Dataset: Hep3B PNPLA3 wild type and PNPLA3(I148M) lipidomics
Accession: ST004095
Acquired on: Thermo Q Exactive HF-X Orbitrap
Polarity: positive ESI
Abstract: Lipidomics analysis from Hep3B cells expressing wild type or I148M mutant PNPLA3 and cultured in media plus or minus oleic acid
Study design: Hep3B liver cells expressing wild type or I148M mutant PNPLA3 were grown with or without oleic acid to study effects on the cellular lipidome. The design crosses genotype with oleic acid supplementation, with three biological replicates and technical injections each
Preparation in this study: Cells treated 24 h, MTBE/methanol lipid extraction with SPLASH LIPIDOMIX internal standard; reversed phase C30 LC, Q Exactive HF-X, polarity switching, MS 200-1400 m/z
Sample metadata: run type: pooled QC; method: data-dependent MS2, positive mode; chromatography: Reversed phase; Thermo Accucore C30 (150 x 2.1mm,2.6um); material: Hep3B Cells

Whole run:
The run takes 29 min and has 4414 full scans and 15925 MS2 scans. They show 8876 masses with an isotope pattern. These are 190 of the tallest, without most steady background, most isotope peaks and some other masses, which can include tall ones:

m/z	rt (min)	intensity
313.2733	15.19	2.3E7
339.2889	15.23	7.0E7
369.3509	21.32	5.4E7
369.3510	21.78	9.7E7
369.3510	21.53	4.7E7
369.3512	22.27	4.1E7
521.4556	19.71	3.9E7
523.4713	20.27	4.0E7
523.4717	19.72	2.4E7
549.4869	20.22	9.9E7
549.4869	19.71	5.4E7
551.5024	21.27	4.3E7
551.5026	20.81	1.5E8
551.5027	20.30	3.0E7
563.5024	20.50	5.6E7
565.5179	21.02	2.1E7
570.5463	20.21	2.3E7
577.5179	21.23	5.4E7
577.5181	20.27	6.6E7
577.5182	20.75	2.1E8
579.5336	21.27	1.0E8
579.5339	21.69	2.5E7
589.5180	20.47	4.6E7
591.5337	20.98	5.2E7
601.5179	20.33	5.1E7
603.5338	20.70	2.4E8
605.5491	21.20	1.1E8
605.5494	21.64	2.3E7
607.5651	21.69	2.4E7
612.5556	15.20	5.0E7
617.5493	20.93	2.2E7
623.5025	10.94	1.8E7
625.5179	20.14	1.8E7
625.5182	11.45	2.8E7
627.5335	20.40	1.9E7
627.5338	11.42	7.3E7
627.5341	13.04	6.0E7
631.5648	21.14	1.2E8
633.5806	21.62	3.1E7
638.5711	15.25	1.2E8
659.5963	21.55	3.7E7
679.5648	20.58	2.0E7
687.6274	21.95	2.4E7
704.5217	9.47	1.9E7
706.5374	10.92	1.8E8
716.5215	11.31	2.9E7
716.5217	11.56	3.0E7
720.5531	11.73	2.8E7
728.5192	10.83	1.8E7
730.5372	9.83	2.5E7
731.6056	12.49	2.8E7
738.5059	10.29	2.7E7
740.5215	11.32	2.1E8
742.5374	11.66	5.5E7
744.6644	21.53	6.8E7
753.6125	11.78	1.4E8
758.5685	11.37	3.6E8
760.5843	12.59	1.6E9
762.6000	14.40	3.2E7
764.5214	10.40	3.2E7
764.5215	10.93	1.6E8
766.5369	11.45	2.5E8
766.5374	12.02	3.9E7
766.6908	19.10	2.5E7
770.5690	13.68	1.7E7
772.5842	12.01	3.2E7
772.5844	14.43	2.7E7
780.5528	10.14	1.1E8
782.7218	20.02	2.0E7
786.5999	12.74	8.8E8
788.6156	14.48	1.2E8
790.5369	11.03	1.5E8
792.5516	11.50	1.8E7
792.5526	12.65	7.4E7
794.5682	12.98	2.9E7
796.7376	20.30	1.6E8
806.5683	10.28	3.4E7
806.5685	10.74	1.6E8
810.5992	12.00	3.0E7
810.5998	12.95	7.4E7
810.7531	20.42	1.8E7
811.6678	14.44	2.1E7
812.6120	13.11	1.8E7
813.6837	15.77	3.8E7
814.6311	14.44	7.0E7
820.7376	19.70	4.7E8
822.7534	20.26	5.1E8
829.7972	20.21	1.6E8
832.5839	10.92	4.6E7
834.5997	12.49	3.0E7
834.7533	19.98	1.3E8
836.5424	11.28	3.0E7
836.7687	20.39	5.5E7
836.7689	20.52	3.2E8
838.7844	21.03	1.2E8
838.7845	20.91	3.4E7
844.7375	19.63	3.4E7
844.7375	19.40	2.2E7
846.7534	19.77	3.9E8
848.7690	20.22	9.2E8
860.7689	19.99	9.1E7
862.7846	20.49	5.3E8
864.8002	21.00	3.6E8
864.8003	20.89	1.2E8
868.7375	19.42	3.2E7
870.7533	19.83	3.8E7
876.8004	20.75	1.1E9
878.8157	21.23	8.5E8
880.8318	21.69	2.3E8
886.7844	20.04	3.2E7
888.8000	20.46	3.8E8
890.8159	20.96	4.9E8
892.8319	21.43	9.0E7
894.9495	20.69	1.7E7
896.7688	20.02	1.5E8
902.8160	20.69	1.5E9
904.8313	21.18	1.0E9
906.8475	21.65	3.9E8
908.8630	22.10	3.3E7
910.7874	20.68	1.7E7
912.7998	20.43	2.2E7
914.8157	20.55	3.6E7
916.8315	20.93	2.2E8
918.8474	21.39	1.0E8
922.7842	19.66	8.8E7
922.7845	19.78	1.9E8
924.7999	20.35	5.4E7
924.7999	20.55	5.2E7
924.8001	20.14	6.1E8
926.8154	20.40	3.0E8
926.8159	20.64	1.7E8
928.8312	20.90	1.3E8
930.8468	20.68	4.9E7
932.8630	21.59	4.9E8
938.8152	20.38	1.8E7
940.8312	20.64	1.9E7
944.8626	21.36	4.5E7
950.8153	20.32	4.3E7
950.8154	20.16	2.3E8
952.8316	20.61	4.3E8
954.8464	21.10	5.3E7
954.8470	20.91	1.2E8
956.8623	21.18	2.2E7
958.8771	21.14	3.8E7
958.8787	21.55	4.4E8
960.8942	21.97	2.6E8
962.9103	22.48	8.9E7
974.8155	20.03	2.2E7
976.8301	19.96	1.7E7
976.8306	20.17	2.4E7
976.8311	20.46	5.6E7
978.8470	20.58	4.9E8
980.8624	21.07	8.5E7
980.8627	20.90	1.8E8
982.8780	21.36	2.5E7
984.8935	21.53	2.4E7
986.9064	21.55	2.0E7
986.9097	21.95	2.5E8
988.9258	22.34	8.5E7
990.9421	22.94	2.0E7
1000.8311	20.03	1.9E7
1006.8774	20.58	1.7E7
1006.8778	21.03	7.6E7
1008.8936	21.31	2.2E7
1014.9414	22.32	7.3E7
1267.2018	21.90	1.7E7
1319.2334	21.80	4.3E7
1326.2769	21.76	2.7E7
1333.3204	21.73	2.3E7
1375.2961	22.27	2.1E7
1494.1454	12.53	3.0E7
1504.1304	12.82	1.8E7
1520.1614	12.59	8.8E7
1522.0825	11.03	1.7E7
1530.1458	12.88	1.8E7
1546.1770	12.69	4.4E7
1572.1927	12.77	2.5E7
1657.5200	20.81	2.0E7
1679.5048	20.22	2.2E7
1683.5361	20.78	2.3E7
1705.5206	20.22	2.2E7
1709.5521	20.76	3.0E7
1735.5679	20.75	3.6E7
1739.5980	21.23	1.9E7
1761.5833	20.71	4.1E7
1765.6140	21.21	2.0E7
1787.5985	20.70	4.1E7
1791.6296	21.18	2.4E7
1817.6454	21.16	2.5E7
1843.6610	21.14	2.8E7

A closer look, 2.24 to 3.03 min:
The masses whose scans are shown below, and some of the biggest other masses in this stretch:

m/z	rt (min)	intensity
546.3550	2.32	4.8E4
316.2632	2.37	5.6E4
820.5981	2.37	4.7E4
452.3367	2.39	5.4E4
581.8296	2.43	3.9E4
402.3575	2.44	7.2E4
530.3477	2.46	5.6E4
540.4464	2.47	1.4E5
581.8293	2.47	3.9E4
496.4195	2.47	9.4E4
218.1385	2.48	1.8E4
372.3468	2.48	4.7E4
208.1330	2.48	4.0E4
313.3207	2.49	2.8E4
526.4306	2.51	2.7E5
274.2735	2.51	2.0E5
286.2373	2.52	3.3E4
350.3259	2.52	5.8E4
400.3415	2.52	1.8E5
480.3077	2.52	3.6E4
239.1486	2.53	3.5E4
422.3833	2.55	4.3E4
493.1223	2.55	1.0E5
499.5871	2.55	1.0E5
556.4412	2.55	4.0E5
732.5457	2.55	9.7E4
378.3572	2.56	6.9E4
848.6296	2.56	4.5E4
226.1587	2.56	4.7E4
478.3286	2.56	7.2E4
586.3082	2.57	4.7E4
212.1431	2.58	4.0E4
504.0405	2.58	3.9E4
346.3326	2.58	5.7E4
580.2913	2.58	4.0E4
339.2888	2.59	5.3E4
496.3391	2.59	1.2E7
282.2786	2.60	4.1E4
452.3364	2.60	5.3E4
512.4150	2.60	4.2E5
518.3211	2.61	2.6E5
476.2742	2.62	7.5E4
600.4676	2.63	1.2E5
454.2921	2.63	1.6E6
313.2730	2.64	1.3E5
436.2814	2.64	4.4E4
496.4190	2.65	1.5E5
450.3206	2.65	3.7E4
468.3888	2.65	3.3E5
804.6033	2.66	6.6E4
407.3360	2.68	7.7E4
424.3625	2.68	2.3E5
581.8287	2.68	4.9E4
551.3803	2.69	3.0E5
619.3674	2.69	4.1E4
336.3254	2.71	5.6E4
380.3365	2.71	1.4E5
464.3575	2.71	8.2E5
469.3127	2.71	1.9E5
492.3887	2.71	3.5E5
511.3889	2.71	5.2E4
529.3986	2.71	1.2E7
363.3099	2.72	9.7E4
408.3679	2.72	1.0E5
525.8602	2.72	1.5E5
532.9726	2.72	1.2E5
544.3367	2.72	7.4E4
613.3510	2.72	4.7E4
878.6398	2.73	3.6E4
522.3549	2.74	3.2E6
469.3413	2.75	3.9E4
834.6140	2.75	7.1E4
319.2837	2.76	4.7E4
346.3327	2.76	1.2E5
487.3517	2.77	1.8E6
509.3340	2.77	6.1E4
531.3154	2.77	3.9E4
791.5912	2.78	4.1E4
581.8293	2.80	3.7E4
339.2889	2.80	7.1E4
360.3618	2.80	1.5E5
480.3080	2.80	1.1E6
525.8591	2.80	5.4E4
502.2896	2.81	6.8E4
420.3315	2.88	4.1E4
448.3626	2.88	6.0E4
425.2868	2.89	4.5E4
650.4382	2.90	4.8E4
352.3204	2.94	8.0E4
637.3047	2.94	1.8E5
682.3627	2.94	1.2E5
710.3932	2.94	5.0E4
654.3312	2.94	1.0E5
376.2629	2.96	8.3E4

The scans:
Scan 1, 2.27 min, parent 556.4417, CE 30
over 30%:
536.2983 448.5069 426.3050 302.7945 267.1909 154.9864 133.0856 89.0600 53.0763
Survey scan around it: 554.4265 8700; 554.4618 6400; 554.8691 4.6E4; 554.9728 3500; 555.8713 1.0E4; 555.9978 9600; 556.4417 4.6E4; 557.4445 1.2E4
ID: Ion C28H62NO9+, likely [M+NH4]+ of C28H58O9; structure open.

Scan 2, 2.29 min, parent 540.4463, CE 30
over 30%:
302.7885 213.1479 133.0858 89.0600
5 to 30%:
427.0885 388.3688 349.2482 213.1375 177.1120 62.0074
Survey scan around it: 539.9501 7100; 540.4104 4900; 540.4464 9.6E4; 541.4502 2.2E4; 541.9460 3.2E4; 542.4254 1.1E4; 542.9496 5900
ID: Tentative composition C28H62NO8+. This spectrum alone may not be enough to confirm it.

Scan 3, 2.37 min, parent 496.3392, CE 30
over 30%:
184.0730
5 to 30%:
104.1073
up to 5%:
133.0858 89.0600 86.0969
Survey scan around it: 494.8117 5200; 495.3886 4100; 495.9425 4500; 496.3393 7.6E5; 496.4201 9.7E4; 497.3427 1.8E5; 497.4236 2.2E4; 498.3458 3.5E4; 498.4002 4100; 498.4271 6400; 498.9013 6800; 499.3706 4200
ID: LPC 16:0, C24H50NO7P, [M+H]+; lysophosphatidylcholine by its class-specific fragments.
Peaks: 184.0730 C5H15NO4P+; 104.1073 C5H14NO+

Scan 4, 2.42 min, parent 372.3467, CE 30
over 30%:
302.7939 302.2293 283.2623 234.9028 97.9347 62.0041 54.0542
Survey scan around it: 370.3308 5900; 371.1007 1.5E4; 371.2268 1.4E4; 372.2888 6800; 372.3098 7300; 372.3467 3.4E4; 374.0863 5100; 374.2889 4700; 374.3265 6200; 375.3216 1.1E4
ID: Tentative composition C22H46NO3+. Some main peaks are unassigned, so the spectrum may be mixed.

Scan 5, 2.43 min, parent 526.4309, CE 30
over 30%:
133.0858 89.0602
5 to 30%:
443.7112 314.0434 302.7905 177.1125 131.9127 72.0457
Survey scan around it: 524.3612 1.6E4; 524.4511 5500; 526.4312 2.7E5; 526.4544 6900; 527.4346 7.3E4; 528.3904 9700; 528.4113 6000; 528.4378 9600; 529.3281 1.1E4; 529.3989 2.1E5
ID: Ion C27H60NO8+, likely [M+NH4]+ of C27H56O8; structure open. Class: Organooxygen compounds.
Possible structures for C27H56O8 [M+NH4]+ (probability): CCCCCCCCCCCCCOCCOCCOCCOCCOCCOCCOCCO (0.19); CCCCCCCCCCCC(C)OCCOCCOCCOCCOCCOCCOCCO (in silico) (0.10); not listed (0.71)

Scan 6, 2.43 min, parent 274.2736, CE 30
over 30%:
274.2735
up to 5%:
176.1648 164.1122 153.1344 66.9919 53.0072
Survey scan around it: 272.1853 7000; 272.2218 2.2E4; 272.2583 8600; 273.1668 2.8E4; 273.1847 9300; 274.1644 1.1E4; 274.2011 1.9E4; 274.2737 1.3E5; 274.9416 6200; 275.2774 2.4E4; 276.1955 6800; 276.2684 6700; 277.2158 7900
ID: Tentative composition C16H36NO2+. A better scan would help confirm this.

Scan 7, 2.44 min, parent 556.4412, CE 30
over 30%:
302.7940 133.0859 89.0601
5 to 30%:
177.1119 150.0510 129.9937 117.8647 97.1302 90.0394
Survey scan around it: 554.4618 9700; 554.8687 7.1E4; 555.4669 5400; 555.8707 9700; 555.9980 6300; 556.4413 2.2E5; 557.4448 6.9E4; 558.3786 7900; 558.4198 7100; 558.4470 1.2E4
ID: Tentative composition C28H62NO9+. A better scan would help confirm this.
Peaks: 177.1119 C8H17O4+; 133.0859 C6H13O3+; 89.0601 C4H9O2+
Possible structures for C28H58O9 [M+NH4]+ (probability): Octaethylene glycol monododecyl ether, CCCCCCCCCCCCOCCOCCOCCOCCOCCOCCOCCOCCO (0.31); not listed (0.69)

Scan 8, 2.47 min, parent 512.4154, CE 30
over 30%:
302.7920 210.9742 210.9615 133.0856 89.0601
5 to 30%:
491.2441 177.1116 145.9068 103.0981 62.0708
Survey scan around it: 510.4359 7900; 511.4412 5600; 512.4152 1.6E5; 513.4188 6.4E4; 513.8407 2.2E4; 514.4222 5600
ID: Unassigned.

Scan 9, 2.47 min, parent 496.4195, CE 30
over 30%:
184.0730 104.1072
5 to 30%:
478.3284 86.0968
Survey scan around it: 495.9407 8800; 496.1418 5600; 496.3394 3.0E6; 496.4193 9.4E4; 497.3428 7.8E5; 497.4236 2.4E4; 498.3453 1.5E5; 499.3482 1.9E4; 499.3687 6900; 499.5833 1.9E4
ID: No annotation. The spectrum may be mixed.

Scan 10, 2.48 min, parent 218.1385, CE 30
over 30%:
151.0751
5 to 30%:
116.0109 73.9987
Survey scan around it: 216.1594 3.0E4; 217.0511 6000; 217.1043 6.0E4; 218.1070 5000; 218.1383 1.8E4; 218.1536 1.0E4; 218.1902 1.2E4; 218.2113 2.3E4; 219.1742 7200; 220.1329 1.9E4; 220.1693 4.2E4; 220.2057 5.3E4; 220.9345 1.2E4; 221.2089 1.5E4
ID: Tentative composition C10H20NO4+. The spectrum may be mixed.
Peaks: 151.0751 C9H11O2+

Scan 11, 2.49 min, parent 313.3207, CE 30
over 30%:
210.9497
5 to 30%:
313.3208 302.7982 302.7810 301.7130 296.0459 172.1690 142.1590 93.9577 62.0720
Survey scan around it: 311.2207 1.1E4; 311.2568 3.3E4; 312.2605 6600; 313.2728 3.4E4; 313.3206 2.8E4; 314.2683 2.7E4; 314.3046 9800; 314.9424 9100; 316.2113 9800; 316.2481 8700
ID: Tentative composition C19H41N2O+. This spectrum alone may not be enough to confirm it. Some main peaks are unassigned, so the spectrum may be mixed. The spectrum may be mixed.

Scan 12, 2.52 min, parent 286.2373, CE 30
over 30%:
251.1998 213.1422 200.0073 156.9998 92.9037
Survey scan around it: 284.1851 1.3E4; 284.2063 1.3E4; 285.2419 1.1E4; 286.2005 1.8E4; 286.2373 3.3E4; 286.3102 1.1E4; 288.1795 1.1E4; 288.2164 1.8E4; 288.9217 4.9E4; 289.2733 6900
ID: Tentative composition C16H32NO3+. Some main peaks are unassigned, so the spectrum may be mixed.

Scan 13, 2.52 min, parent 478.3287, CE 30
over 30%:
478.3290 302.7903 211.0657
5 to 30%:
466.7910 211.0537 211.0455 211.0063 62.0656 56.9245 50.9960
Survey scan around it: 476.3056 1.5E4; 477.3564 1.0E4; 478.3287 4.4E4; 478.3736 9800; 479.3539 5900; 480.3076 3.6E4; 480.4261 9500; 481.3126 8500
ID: The ion is C24H49NO6P+. This ion alone may not settle the call.

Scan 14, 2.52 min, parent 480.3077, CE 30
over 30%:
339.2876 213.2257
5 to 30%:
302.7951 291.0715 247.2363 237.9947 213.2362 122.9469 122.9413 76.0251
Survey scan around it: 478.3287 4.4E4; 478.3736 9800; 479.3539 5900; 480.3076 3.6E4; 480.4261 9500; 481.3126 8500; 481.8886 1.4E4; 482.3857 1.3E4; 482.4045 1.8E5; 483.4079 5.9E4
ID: Tentative composition C23H47NO7P+. Some main peaks are unassigned, so the spectrum may be mixed.

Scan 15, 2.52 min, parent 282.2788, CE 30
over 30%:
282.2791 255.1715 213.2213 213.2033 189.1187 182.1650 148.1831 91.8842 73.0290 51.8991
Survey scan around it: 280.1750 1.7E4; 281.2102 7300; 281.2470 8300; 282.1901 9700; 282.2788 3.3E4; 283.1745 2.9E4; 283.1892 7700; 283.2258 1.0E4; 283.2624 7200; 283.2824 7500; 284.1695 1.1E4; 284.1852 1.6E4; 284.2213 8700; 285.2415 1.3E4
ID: Tentative composition C18H36NO+. Some main peaks are unassigned, so the spectrum may be mixed.

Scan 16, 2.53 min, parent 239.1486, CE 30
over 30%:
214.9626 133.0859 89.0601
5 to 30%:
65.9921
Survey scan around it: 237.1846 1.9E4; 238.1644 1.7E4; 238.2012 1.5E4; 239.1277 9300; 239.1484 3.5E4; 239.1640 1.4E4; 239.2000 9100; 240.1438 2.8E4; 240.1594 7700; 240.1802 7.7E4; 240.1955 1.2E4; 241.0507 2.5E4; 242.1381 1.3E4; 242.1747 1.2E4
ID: [M+H]+ of C10H22O6; a weak lead is pentaethylene glycol, OCCOCCOCCOCCOCCO or something close to it.
Peaks: 133.0859 C6H13O3+; 89.0601 C4H9O2+
Possible structures for C10H22O6 [M+H]+ (probability): pentaethylene glycol, OCCOCCOCCOCCOCCO (0.39); not listed (0.61)

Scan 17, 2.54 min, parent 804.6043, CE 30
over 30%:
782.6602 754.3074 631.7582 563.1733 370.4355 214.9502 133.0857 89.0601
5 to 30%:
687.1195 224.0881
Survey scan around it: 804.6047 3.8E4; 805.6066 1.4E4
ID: No annotation.

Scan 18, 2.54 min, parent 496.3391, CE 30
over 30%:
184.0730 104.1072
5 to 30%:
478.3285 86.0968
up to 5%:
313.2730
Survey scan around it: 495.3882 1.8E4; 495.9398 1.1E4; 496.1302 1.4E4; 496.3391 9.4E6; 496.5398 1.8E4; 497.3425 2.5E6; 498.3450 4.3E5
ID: Fragments are those of a lysophosphatidylcholine. Mass fits LPC 16:0, C24H50NO7P, as [M+H]+.
Peaks: 184.0730 C5H15NO4P+; 104.1072 C5H14NO+; 86.0968 C5H12N+

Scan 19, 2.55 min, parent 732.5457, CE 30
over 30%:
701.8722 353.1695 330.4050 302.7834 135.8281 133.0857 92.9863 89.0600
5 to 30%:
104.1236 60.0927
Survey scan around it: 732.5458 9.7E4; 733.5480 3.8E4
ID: Tentative composition C36H78NO13+. Some main peaks are unassigned, so the spectrum may be mixed.

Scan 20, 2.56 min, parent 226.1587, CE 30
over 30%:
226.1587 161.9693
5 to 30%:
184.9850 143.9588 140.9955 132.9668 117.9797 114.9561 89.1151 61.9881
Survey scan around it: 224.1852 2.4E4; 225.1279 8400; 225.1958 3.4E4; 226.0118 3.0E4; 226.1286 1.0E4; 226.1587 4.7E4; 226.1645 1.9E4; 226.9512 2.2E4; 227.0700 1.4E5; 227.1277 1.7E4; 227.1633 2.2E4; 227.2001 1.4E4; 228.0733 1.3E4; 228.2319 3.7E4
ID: Reads as inorganic or metal-containing ion. The spectrum may be mixed.

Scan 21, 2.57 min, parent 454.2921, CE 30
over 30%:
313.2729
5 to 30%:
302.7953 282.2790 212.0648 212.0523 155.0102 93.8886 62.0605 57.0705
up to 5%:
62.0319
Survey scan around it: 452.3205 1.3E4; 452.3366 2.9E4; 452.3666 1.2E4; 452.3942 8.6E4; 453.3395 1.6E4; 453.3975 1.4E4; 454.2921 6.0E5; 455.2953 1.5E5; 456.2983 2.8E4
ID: Level 3: LPE 16:0 | C21H44NO7P | [M+H]+. Branching and the place of the chain on the backbone are not determined.
Peaks: 282.2790 C18H36NO+; 155.0102 C3H8O5P+; 62.0605 C2H8NO+; 57.0705 C4H9+

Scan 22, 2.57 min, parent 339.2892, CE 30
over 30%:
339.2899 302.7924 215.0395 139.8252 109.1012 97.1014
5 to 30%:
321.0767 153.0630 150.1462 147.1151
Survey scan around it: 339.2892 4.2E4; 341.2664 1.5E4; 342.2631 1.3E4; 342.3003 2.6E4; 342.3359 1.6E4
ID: Not annotated.

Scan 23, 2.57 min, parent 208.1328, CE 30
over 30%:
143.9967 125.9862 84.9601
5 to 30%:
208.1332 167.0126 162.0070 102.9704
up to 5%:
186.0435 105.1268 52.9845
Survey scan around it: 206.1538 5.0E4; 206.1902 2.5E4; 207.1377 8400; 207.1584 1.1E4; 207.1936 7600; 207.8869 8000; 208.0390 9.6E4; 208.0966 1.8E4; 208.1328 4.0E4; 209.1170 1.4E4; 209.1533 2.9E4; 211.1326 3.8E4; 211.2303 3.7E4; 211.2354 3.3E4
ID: Tentative composition C12H18NO2+. This spectrum alone may not be enough to confirm it. Some main peaks are unassigned, so the spectrum may be mixed. The spectrum may be mixed.

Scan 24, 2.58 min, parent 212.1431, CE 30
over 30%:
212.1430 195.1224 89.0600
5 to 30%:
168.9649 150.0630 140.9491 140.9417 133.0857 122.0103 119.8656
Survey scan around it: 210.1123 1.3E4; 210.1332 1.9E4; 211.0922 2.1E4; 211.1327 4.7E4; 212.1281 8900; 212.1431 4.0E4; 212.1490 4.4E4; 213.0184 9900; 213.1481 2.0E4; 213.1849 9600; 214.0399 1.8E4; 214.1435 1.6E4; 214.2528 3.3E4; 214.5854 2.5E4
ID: No confident match or formula. The spectrum may be mixed.

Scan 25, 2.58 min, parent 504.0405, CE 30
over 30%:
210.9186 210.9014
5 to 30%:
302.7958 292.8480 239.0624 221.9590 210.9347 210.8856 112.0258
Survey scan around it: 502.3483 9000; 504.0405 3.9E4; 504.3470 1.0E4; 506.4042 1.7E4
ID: Reads as inorganic or metal-containing ion.

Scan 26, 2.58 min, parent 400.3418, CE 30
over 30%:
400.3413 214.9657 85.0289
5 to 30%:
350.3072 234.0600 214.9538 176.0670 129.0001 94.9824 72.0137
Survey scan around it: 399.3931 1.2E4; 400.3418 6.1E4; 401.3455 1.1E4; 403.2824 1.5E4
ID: Tentative composition C23H46NO4+. Some main peaks are unassigned, so the spectrum may be mixed.

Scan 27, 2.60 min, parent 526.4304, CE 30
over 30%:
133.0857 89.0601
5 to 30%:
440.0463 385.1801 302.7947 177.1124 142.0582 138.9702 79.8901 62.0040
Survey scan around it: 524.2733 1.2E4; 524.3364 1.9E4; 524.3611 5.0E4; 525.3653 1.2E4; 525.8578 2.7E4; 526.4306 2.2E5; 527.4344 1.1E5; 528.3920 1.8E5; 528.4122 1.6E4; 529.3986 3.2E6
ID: Ion C27H60NO8+, likely [M+NH4]+ of C27H56O8; structure open. Class: Organooxygen compounds. A better scan would help confirm this.
Possible structures for C27H56O8 [M+NH4]+ (probability): CCCCCCCCCCCCCOCCOCCOCCOCCOCCOCCOCCO (0.17); CCCCCCCCCCCC(C)OCCOCCOCCOCCOCCOCCOCCO (in silico) (0.09); not listed (0.74)

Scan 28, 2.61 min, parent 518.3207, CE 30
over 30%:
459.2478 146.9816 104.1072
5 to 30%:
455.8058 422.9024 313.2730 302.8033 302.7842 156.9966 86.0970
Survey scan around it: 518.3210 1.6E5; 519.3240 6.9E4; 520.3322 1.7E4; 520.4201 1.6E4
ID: This mass peaks at the same time as that of scan 3, and together they fit one molecule, C24H50NO7P, as [M+H]+ there and [M+Na]+ here. A weak lead: LPC 16:0, C24H50NO7P, [M+Na]+.

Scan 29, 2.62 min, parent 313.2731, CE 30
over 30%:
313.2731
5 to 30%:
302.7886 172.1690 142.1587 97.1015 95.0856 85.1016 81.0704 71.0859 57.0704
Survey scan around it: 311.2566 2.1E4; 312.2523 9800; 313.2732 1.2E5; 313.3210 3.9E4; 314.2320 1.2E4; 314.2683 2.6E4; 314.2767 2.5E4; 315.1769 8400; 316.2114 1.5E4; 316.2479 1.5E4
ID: Tentative composition C19H37O3+.

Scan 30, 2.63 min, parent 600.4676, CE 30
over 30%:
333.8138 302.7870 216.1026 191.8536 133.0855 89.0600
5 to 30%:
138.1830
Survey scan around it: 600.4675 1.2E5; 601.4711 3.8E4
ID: The ion is C30H66NO10+.
Peaks: 216.1026 C13H14NO2+; 133.0855 C6H13O3+; 89.0600 C4H9O2+

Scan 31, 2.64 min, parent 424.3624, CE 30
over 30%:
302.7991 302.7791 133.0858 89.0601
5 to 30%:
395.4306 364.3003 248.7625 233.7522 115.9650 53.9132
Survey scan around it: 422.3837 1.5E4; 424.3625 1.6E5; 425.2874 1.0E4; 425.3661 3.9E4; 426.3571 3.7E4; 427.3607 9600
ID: Not annotated.

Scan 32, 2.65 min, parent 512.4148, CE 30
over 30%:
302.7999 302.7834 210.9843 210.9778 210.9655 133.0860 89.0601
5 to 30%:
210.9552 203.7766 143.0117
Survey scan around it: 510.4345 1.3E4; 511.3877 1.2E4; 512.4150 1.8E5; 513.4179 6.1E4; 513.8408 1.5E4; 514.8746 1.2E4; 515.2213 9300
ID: No annotation.

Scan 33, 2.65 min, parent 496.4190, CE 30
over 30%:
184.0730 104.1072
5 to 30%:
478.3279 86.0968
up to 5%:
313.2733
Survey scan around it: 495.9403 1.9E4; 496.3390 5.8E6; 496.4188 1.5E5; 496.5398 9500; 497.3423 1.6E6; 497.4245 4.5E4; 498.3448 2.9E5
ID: No annotation. The spectrum may be mixed.

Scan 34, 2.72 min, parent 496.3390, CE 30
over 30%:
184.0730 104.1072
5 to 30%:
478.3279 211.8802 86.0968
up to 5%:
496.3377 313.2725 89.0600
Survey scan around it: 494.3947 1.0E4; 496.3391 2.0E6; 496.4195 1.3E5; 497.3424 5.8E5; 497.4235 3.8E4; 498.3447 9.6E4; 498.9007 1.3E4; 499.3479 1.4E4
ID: Lipid: LPC 16:0 (C24H50NO7P, [M+H]+). The spectrum gives chain length, not branching or attachment site.
Peaks: 496.3377 C24H51NO7P+ (precursor); 184.0730 C5H15NO4P+; 104.1072 C5H14NO+; 86.0968 C5H12N+

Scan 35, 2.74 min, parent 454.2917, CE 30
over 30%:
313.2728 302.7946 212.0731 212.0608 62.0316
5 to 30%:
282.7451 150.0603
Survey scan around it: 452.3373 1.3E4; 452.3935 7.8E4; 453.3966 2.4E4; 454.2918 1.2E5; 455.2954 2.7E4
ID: lysophosphatidylethanolamine; LPE 16:0; C21H44NO7P; [M+H]+.
Peaks: 212.0608 C10H13O3P+•

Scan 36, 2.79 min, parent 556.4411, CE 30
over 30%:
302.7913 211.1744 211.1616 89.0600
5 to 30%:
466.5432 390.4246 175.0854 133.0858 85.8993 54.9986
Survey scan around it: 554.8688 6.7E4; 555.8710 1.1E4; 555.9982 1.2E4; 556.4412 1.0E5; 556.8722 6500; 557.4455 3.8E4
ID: Tentative composition C28H62NO9+. Some main peaks are unassigned, so the spectrum may be mixed.

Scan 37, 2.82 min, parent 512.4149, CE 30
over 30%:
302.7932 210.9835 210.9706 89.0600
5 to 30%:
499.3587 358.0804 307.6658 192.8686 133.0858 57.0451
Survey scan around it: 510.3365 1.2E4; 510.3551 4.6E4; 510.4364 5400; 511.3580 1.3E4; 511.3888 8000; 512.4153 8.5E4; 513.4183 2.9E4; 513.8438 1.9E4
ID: Unassigned.

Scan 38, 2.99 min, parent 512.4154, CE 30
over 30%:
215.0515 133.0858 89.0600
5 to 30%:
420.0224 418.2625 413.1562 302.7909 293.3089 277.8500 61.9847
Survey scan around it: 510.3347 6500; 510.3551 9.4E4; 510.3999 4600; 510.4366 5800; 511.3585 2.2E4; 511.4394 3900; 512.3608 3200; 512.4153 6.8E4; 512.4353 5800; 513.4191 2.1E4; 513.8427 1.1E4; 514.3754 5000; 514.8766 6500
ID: No confident match or formula.

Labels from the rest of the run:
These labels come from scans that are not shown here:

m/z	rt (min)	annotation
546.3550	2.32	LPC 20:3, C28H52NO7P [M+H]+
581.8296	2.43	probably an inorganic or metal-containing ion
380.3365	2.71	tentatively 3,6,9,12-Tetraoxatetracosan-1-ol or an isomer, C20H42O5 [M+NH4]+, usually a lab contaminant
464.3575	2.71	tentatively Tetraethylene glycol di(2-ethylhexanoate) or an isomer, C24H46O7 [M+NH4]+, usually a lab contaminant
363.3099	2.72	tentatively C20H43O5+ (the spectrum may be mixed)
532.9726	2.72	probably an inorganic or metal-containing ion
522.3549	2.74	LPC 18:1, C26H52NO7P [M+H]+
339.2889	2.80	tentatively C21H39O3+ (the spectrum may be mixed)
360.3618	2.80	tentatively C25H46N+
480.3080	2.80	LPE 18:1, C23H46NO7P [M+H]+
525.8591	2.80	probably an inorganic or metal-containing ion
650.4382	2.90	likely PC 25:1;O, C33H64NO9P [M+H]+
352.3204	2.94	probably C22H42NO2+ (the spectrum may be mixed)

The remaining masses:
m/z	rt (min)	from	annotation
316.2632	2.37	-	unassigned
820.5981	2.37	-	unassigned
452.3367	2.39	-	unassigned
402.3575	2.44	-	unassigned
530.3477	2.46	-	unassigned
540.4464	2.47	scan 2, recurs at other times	tentatively C28H62NO8+ (perhaps background, or a peak's tail)
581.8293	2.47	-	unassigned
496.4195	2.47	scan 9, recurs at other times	unassigned (perhaps background, or a peak's tail)
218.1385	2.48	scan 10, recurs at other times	tentatively C10H20NO4+ (the spectrum may be mixed) (perhaps background, or a peak's tail)
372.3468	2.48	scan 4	tentatively C22H46NO3+ (the spectrum may be mixed)
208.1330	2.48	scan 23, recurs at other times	tentatively C12H18NO2+ (the spectrum may be mixed) (perhaps background, or a peak's tail)
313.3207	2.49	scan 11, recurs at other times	tentatively C19H41N2O+ (the spectrum may be mixed) (perhaps background, or a peak's tail)
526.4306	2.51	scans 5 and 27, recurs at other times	probably C27H56O8 [M+NH4]+ (perhaps background, or a peak's tail)
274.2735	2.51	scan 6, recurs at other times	tentatively C16H36NO2+ (perhaps background, or a peak's tail)
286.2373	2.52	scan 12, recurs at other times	tentatively C16H32NO3+ (the spectrum may be mixed) (perhaps background, or a peak's tail)
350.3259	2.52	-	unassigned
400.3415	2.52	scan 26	tentatively C23H46NO4+ (the spectrum may be mixed)
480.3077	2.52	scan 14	tentatively C23H47NO7P+ (the spectrum may be mixed)
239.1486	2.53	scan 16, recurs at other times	tentatively pentaethylene glycol or an isomer, C10H22O6 [M+H]+, usually a lab contaminant (perhaps background, or a peak's tail)
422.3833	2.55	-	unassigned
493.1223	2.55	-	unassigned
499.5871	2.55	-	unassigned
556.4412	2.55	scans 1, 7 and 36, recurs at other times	probably C28H58O9 [M+NH4]+ (perhaps background, or a peak's tail)
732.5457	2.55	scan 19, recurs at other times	tentatively C36H78NO13+ (the spectrum may be mixed) (perhaps background, or a peak's tail)
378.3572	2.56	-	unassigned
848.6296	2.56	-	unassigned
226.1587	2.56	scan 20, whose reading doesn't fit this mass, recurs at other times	unassigned (perhaps background, or a peak's tail)
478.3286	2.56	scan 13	probably C24H49NO6P+
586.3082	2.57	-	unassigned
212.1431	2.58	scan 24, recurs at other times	unassigned (perhaps background, or a peak's tail)
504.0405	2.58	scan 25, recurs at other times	probably an inorganic or metal-containing ion (perhaps background, or a peak's tail)
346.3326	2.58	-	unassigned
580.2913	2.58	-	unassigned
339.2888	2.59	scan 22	unassigned
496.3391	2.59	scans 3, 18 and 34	LPC 16:0, C24H50NO7P [M+H]+
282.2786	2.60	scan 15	tentatively C18H36NO+ (the spectrum may be mixed)
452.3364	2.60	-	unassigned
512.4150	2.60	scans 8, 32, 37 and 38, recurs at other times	unassigned (perhaps background, or a peak's tail)
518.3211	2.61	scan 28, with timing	probably [M+Na]+ of the molecule that gives 496.3391 (LPC 16:0)
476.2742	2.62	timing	probably [M+Na]+ of the molecule that gives 454.2921 (LPE 16:0)
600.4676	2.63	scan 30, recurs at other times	C30H66NO10+ (perhaps background, or a peak's tail)
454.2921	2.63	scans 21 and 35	LPE 16:0, C21H44NO7P [M+H]+
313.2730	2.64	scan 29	tentatively C19H37O3+
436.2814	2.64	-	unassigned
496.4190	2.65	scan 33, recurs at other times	unassigned (perhaps background, or a peak's tail)
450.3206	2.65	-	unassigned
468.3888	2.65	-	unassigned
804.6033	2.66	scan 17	unassigned
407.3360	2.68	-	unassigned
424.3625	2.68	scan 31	unassigned
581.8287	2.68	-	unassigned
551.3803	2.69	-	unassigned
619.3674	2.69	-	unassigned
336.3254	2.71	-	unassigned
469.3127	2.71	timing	probably [M+Na]+ of the molecule that gives 464.3575 (tentatively Tetraethylene glycol di(2-ethylhexanoate) or an isomer), usually a lab contaminant
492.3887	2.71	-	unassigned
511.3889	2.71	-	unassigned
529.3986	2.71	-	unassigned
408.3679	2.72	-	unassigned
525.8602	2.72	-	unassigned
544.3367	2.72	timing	probably [M+Na]+ of the molecule that gives 522.3549 (LPC 18:1)
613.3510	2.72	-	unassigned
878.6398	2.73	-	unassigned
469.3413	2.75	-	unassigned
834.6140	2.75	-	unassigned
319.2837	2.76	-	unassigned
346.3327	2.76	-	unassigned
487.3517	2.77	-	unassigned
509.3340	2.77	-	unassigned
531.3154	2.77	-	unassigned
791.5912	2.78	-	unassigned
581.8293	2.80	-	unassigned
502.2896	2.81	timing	probably [M+Na]+ of the molecule that gives 480.3080 (LPE 18:1)
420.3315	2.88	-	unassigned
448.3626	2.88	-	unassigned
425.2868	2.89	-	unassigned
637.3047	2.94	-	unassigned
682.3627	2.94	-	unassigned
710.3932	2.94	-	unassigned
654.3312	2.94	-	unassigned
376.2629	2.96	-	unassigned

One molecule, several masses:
- At 2.59 min, 2 masses probably come from one molecule, LPC 16:0 (C24H50NO7P): 496.3391 [M+H]+ and 518.3211 [M+Na]+.
- At 2.63 min, 2 masses probably come from one molecule, LPE 16:0 (C21H44NO7P): 454.2921 [M+H]+ and 476.2742 [M+Na]+.
- At 2.71 min, 2 masses probably come from one molecule, tentatively Tetraethylene glycol di(2-ethylhexanoate) or an isomer (C24H46O7), usually a lab contaminant: 464.3575 [M+NH4]+ and 469.3127 [M+Na]+.
- At 2.74 min, 2 masses probably come from one molecule, LPC 18:1 (C26H52NO7P): 522.3549 [M+H]+ and 544.3367 [M+Na]+.
- At 2.80 min, 2 masses probably come from one molecule, LPE 18:1 (C23H46NO7P): 480.3080 [M+H]+ and 502.2896 [M+Na]+.